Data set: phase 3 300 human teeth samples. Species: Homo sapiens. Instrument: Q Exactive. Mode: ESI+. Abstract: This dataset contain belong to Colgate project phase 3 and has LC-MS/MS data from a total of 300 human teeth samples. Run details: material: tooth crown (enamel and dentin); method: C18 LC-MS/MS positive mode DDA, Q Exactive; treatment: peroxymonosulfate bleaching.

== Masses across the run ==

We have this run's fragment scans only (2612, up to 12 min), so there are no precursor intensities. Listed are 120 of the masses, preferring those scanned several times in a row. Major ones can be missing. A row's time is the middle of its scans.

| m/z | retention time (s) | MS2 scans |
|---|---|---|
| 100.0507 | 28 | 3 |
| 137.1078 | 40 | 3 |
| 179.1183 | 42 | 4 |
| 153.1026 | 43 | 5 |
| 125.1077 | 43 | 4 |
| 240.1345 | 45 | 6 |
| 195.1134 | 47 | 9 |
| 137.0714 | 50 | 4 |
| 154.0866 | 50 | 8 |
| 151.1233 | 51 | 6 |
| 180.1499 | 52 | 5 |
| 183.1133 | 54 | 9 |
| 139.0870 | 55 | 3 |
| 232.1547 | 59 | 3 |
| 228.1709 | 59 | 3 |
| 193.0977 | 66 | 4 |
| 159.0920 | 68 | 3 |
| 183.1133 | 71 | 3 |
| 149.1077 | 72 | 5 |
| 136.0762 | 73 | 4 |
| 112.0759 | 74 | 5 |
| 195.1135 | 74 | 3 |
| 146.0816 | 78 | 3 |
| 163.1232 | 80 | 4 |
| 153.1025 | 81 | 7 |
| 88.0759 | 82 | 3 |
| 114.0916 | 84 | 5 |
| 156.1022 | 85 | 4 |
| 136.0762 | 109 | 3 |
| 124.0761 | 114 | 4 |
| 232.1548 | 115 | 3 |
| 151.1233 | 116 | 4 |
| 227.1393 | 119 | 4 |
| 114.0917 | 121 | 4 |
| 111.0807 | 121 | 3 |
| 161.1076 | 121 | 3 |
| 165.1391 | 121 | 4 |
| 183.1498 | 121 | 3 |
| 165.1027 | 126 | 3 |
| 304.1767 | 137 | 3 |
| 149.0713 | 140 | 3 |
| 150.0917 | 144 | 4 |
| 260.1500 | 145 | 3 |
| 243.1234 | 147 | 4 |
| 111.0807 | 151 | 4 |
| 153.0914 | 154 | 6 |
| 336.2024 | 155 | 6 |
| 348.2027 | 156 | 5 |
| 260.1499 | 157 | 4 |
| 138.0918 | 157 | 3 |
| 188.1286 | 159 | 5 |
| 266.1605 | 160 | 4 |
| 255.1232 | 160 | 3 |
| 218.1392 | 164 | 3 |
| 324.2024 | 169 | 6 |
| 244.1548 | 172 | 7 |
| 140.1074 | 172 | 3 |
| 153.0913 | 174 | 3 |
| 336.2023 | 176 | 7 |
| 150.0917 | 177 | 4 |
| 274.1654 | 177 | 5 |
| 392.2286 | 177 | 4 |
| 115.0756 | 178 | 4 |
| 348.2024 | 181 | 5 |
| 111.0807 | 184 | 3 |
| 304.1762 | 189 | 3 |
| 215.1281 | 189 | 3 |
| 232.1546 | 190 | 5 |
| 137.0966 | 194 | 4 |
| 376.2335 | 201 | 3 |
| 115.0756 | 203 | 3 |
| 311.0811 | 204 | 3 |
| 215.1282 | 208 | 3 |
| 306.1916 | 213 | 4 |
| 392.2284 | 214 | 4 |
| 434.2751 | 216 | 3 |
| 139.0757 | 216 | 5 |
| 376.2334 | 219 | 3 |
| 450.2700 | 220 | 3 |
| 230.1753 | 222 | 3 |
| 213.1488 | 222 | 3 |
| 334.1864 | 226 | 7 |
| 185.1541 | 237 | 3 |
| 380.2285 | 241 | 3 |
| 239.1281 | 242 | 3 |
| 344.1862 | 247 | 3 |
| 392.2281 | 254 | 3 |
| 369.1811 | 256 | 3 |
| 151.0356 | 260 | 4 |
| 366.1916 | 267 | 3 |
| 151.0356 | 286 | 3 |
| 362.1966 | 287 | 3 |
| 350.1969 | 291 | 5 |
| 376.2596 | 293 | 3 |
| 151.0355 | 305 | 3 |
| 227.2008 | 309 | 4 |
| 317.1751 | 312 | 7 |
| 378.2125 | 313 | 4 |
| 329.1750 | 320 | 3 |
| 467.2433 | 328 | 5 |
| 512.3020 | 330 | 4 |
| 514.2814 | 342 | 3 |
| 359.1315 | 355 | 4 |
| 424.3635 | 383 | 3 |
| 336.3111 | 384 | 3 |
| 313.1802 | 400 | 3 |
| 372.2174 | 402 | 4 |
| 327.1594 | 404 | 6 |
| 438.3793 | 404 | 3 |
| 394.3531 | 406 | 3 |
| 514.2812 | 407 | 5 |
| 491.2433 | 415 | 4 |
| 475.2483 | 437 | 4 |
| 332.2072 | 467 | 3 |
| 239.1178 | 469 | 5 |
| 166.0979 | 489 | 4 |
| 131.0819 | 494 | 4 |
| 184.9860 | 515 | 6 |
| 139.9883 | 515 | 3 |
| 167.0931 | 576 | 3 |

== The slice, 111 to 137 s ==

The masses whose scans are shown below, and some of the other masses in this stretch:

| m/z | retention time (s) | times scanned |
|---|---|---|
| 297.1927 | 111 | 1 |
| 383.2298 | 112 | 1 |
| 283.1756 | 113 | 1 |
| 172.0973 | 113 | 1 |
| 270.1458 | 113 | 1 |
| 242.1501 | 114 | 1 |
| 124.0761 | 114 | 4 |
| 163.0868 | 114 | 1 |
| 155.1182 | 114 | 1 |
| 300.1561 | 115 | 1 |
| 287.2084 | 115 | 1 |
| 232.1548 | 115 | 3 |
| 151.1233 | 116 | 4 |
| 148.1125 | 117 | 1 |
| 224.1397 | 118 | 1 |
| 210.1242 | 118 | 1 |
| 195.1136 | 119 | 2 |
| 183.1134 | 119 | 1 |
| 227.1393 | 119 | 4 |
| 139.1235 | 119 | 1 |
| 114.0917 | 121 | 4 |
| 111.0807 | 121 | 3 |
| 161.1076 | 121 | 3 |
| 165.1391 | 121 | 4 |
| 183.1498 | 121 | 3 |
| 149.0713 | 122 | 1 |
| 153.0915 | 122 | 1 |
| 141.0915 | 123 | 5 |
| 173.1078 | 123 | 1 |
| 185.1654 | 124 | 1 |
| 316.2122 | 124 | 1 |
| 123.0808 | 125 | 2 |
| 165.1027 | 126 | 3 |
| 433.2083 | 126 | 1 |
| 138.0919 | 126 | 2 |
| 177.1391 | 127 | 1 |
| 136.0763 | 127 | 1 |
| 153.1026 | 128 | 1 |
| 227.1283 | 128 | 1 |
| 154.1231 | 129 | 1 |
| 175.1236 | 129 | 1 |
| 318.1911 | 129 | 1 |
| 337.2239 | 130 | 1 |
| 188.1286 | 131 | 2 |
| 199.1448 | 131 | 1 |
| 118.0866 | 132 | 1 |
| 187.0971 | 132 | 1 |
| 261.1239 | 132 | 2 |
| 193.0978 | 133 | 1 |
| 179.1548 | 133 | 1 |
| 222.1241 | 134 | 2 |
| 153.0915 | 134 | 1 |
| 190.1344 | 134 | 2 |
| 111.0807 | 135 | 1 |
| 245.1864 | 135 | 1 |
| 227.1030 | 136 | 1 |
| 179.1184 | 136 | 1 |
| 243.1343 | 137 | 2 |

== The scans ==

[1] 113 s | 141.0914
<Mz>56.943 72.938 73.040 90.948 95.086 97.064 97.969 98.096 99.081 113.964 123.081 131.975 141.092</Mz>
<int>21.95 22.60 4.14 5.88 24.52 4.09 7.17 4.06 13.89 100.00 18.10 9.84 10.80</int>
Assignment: Ion C8H13O2+, likely [M+H]+ of C8H12O2; structure open. Much of the strong signal is not assigned to this ion.

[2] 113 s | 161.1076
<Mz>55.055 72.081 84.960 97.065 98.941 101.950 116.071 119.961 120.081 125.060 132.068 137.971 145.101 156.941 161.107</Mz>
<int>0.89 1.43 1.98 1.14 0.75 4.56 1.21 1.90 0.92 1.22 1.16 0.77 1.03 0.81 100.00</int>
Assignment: Ion formula C10H13N2+; adduct and structure open. This scan alone may not settle the call.

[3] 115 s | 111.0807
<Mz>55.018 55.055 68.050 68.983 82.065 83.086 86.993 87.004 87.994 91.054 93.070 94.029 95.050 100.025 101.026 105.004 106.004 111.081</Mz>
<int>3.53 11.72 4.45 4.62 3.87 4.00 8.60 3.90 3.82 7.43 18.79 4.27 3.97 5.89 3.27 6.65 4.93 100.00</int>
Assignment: Ion formula C7H11O+; adduct and structure open.

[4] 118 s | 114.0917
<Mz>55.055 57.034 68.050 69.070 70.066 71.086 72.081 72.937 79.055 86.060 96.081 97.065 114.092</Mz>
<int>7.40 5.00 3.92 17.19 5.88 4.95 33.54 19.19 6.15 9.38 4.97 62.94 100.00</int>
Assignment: Ion C6H12NO+, likely [M+H]+ of C6H11NO; structure open.
Assigned peaks: m/z 55.055 C4H7+ loss of C2H5NO | m/z 57.034 C3H5O+ loss of C3H7N | m/z 68.050 C4H6N+ loss of C2H6O | m/z 69.070 C5H9+ loss of CH3NO | m/z 70.066 C4H8N+ loss of C2H4O | m/z 71.086 C5H11+ loss of HNCO | m/z 72.081 C4H10N+ loss of C2H2O | m/z 79.055 C6H7+ loss of H2O + NH3 | m/z 86.060 C4H8NO+ loss of C2H4 | m/z 96.081 C6H10N+ loss of H2O | m/z 97.065 C6H9O+ loss of NH3 | m/z 114.092 precursor

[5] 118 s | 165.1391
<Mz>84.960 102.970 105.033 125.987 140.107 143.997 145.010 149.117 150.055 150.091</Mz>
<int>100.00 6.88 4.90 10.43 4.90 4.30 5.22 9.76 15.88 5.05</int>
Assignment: Ion formula C10H17N2+; adduct and structure open. This scan alone may not settle the call. Much of the strong signal is not assigned to this ion.

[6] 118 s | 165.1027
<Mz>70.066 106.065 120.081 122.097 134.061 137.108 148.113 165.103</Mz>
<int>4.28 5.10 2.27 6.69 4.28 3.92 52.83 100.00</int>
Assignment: Best ion formula, uncertain: C9H13N2O+.

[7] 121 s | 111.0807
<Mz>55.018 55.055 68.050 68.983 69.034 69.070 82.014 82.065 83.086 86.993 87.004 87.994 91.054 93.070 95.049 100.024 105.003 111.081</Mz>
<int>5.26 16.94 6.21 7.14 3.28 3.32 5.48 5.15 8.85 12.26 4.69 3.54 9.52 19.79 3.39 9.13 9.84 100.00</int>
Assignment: Ion formula C7H11O+; adduct and structure open.

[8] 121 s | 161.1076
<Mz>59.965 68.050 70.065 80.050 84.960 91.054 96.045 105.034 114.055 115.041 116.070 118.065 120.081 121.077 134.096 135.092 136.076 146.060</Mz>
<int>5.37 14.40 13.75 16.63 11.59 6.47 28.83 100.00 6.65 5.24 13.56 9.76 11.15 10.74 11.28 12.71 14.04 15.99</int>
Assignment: Best ion formula, uncertain: C10H13N2+. Much of the strong signal is not assigned to this ion.

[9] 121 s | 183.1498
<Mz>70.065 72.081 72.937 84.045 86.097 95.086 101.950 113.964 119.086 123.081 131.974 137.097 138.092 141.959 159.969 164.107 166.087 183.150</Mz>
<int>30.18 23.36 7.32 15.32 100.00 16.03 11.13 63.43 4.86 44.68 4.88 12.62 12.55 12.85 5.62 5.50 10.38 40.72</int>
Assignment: Best ion formula, uncertain: C10H19N2O+.
Assigned peaks: m/z 70.065 C4H8N+ | m/z 72.081 C4H10N+ | m/z 84.045 C4H6NO+ loss of C6H13N | m/z 86.097 C5H12N+ loss of C5H7NO | m/z 95.086 C7H11+ loss of C3H8N2O | m/z 119.086 C9H11+ | m/z 137.097 C9H13O+ loss of CH6N2 | m/z 138.092 C8H12NO+ loss of C2H7N | m/z 183.150 precursor

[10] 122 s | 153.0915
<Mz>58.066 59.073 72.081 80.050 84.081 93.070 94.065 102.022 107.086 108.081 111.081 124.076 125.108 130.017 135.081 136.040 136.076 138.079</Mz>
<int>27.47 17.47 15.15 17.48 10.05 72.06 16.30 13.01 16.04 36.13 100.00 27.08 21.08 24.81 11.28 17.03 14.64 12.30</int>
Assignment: Losses from the precursor: H2O to 135.081, C2H2O to 111.081, CH2O2 to 107.086, C2H4O2 to 93.070. Small ions: 135.081 C9H11O+, 124.076 C7H10NO+, 111.081 C7H11O+, 108.081 C7H10N+, 107.086 C8H11+, 94.065 C6H8N+, 93.070 C7H9+, 84.081 C5H10N+, 80.050 C5H6N+, 72.081 C4H10N+, 58.066 C3H8N+.

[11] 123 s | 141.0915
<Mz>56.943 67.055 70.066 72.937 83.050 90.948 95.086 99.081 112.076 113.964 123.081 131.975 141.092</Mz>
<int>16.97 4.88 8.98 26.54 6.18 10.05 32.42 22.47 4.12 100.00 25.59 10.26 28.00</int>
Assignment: Ion C8H13O2+, likely [M+H]+ of C8H12O2; structure open. Much of the strong signal is not assigned to this ion.

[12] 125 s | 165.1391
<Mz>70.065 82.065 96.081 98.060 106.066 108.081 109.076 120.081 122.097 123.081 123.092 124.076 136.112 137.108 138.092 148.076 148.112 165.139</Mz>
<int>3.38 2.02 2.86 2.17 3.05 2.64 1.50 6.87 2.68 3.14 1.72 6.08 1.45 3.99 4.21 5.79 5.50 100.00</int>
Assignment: Best ion formula, uncertain: C10H17N2+. This scan alone may not settle the call.
Assigned peaks: m/z 70.065 C4H8N+ loss of C6H9N | m/z 82.065 C5H8N+ loss of C5H9N | m/z 96.081 C6H10N+ loss of C4H7N | m/z 106.066 C7H8N+ loss of C3H9N | m/z 108.081 C7H10N+ loss of C3H7N | m/z 109.076 C6H9N2+ loss of C4H8 | m/z 120.081 C8H10N+ loss of C2H7N | m/z 122.097 C8H12N+ loss of C2H5N | m/z 136.112 C9H14N+ loss of CH3N | m/z 137.108 C8H13N2+ loss of C2H4 | m/z 148.112 C10H14N+ loss of NH3 | m/z 165.139 precursor

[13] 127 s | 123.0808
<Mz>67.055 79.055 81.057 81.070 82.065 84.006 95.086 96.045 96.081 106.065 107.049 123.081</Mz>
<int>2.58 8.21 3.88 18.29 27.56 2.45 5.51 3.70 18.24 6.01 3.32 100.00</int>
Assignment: Ion C8H11O+, likely [M+H]+ of C8H10O; structure open.

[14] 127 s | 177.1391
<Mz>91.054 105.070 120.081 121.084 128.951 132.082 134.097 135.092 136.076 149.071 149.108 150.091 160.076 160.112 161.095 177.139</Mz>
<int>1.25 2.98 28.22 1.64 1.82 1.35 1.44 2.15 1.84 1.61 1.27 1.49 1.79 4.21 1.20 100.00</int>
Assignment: Ion C11H17N2+, likely [M+H]+ of C11H16N2; structure open.
Assigned peaks: m/z 91.054 C7H7+ loss of C4H10N2 | m/z 105.070 C8H9+ loss of C3H8N2 | m/z 120.081 C8H10N+ loss of C3H7N | m/z 132.082 C9H10N+ loss of C2H7N | m/z 134.097 C9H12N+ loss of C2H5N | m/z 135.092 C8H11N2+ loss of C3H6 | m/z 149.108 C9H13N2+ loss of C2H4 | m/z 160.112 C11H14N+ loss of NH3 | m/z 177.139 precursor

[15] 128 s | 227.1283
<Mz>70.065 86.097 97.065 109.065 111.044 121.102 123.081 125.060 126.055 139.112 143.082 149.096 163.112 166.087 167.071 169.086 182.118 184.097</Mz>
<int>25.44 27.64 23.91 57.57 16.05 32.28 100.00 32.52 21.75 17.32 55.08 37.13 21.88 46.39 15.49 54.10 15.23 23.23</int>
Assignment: Losses from the precursor: CH2O2 + H2O to 163.112. Small ions: 163.112 C11H15O+, 149.096 C10H13O+, 139.112 C9H15O+, 125.060 C7H9O2+, 121.102 C9H13+, 111.044 C6H7O2+, 109.065 C7H9O+, 97.065 C6H9O+, 86.097 C5H12N+, 70.065 C4H8N+.

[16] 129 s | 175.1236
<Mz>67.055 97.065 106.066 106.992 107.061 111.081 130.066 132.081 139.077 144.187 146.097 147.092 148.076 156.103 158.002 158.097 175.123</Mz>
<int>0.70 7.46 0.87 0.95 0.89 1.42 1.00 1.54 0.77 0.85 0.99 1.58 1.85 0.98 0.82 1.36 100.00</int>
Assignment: Ion formula C11H15N2+; adduct and structure open. This scan alone may not settle the call.

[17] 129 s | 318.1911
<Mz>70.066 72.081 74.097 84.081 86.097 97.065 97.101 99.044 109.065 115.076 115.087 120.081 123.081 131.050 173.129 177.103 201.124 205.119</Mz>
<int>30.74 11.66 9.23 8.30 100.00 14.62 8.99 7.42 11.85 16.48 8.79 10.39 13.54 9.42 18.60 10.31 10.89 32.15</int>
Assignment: Best ion formula, uncertain: C15H28NO6+. Another ion of the same compound would help confirm this.
Assigned peaks: m/z 70.066 C4H8N+ | m/z 72.081 C4H10N+ | m/z 74.097 C4H12N+ | m/z 84.081 C5H10N+ | m/z 86.097 C5H12N+ | m/z 97.065 C6H9O+ | m/z 97.101 C7H13+ | m/z 99.044 C5H7O2+ | m/z 109.065 C7H9O+ | m/z 115.076 C6H11O2+ | m/z 120.081 C8H10N+ | m/z 131.050 C9H7O+

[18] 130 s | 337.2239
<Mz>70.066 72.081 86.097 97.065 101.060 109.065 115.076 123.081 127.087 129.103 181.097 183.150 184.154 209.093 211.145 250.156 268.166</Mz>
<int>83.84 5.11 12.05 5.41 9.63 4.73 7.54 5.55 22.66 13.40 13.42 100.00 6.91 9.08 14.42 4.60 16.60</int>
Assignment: Best ion formula, uncertain: C17H29N4O3+. Another ion of the same compound would help confirm this.
Assigned peaks: m/z 70.066 C4H8N+ | m/z 72.081 C4H10N+ | m/z 86.097 C5H12N+ | m/z 97.065 C6H9O+ | m/z 101.060 C5H9O2+ | m/z 109.065 C7H9O+ | m/z 115.076 C6H11O2+ | m/z 127.087 C6H11N2O+ | m/z 129.103 C6H13N2O+ | m/z 181.097 C9H13N2O2+ | m/z 183.150 C10H19N2O+ | m/z 209.093 C10H13N2O3+ | m/z 211.145 C11H19N2O2+ | m/z 250.156 C13H20N3O2+ loss of C4H9NO | m/z 268.166 C13H22N3O3+ loss of C4H7N

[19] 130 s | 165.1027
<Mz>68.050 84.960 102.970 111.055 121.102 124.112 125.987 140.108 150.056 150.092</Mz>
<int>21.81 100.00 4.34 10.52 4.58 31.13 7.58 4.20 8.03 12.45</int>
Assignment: Best ion formula, uncertain: C9H13N2O+. This scan alone may not settle the call. Much of the strong signal is not assigned to this ion.

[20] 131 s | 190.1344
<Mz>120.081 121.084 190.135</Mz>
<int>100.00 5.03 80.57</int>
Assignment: Ion C11H16N3+, likely [M+H]+ of C11H15N3; structure open. This scan alone may not settle the call.
Assigned peaks: m/z 120.081 C8H10N+ loss of C3H6N2 | m/z 190.135 precursor

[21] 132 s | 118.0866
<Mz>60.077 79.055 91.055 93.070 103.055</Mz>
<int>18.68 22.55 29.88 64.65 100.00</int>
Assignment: Best ion formula, uncertain: C5H12NO2+. Much of the strong signal is not assigned to this ion.

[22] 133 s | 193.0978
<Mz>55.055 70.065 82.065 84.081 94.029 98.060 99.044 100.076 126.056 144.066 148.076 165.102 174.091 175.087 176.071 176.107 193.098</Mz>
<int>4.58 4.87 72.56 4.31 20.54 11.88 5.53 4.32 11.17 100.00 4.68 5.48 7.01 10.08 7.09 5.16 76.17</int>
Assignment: Best ion formula, uncertain: C10H13N2O2+.
Assigned peaks: m/z 55.055 C4H7+ | m/z 70.065 C4H8N+ | m/z 82.065 C5H8N+ | m/z 84.081 C5H10N+ | m/z 94.029 C5H4NO+ loss of C5H9NO | m/z 98.060 C5H8NO+ loss of C5H5NO | m/z 99.044 C5H7O2+ loss of C5H6N2 | m/z 100.076 C5H10NO+ loss of C5H3NO | m/z 126.056 C6H8NO2+ loss of C4H5N | m/z 148.076 C9H10NO+ loss of CH3NO | m/z 165.102 C9H13N2O+ loss of CO | m/z 175.087 C10H11N2O+ loss of H2O | m/z 176.071 C10H10NO2+ loss of NH3 | m/z 193.098 precursor

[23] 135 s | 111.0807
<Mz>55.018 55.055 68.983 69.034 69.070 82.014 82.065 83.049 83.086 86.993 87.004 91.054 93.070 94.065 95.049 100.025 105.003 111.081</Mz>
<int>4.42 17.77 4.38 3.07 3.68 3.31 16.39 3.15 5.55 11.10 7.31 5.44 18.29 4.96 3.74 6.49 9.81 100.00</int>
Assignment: Ion C7H11O+, likely [M+H]+ of C7H10O; structure open.

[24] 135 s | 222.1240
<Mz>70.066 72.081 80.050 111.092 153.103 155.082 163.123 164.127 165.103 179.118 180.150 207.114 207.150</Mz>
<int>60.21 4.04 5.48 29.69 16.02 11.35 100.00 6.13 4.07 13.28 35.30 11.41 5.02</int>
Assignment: Best ion formula, uncertain: C11H16N3O2+.
Assigned peaks: m/z 70.066 C4H8N+ | m/z 72.081 C4H10N+ | m/z 80.050 C5H6N+ | m/z 111.092 C6H11N2+ | m/z 153.103 C8H13N2O+ loss of C3H3NO | m/z 155.082 C7H11N2O2+ loss of C4H5N | m/z 163.123 C10H15N2+ loss of CHNO2 | m/z 165.103 C9H13N2O+ loss of C2H3NO | m/z 179.118 C10H15N2O+ loss of HNCO

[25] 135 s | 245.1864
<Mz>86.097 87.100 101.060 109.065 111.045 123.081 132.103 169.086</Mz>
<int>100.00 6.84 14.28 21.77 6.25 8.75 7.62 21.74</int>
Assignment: Tentatively Leucylleucine, CC(C)CC(N)C(=O)NC(CC(C)C)C(=O)O or a related isomer (C12H24N2O3, [M+H]+).
Assigned peaks: m/z 86.097 C5H12N+ | m/z 101.060 C5H9O2+ | m/z 109.065 C7H9O+ | m/z 111.045 C6H7O2+ | m/z 132.103 C6H14NO2+

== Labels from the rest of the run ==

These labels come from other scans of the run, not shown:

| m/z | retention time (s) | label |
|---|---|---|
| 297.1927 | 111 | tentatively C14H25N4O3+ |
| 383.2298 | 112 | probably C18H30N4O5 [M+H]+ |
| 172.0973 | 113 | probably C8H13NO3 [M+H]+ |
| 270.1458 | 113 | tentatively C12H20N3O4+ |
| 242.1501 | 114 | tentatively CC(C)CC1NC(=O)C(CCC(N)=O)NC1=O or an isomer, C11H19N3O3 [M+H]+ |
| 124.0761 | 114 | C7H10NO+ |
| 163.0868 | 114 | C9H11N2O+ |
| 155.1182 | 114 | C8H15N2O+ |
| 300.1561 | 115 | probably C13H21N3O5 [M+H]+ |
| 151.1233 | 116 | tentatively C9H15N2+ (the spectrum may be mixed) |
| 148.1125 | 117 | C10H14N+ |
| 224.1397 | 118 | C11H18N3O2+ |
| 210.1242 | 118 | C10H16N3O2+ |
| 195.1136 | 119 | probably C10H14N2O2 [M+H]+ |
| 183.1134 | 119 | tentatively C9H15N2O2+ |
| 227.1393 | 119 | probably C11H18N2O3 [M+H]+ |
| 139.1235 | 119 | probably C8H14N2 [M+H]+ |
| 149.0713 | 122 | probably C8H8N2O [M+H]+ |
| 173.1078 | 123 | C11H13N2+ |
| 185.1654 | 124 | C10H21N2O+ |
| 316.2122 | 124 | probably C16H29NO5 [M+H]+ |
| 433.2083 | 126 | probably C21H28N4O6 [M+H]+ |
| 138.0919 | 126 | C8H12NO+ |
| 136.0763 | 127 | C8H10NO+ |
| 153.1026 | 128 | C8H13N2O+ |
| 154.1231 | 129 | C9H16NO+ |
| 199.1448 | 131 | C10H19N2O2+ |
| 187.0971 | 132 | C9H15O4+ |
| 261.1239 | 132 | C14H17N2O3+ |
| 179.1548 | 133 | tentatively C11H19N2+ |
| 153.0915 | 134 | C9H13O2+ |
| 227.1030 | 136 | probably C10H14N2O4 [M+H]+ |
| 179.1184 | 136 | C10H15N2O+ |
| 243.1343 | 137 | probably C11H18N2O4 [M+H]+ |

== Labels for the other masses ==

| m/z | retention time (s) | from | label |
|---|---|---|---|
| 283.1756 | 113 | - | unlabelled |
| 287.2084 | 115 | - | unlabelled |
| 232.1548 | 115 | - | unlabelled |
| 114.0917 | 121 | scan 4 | probably C6H11NO [M+H]+ |
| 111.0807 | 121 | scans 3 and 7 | probably C7H11O+ |
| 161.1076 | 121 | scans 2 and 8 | probably C10H13N2+ |
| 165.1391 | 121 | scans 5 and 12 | probably C10H17N2+ (the spectrum may be mixed) |
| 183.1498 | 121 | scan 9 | tentatively C10H19N2O+ |
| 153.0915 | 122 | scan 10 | unlabelled |
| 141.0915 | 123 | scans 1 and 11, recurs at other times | probably C8H12O2 [M+H]+ (the spectrum may be mixed) (perhaps background, or a peak's tail) |
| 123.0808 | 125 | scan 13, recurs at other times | probably C8H10O [M+H]+ (perhaps background, or a peak's tail) |
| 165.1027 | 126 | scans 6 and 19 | tentatively C9H13N2O+ |
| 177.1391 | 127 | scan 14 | probably C11H16N2 [M+H]+ |
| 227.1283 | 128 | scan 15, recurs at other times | unlabelled (perhaps background, or a peak's tail) |
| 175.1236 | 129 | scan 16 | probably C11H15N2+ |
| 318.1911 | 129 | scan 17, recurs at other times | tentatively C15H28NO6+ (perhaps background, or a peak's tail) |
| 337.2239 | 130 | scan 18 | tentatively C17H29N4O3+ |
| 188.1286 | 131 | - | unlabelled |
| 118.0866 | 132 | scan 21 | tentatively C5H12NO2+ (the spectrum may be mixed) |
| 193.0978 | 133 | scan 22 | tentatively C10H13N2O2+ |
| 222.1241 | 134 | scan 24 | tentatively C11H16N3O2+ |
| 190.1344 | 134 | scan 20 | probably C11H15N3 [M+H]+ |
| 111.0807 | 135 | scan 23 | probably C7H10O [M+H]+ |
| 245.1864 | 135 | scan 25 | tentatively Leucylleucine or an isomer, C12H24N2O3 [M+H]+ |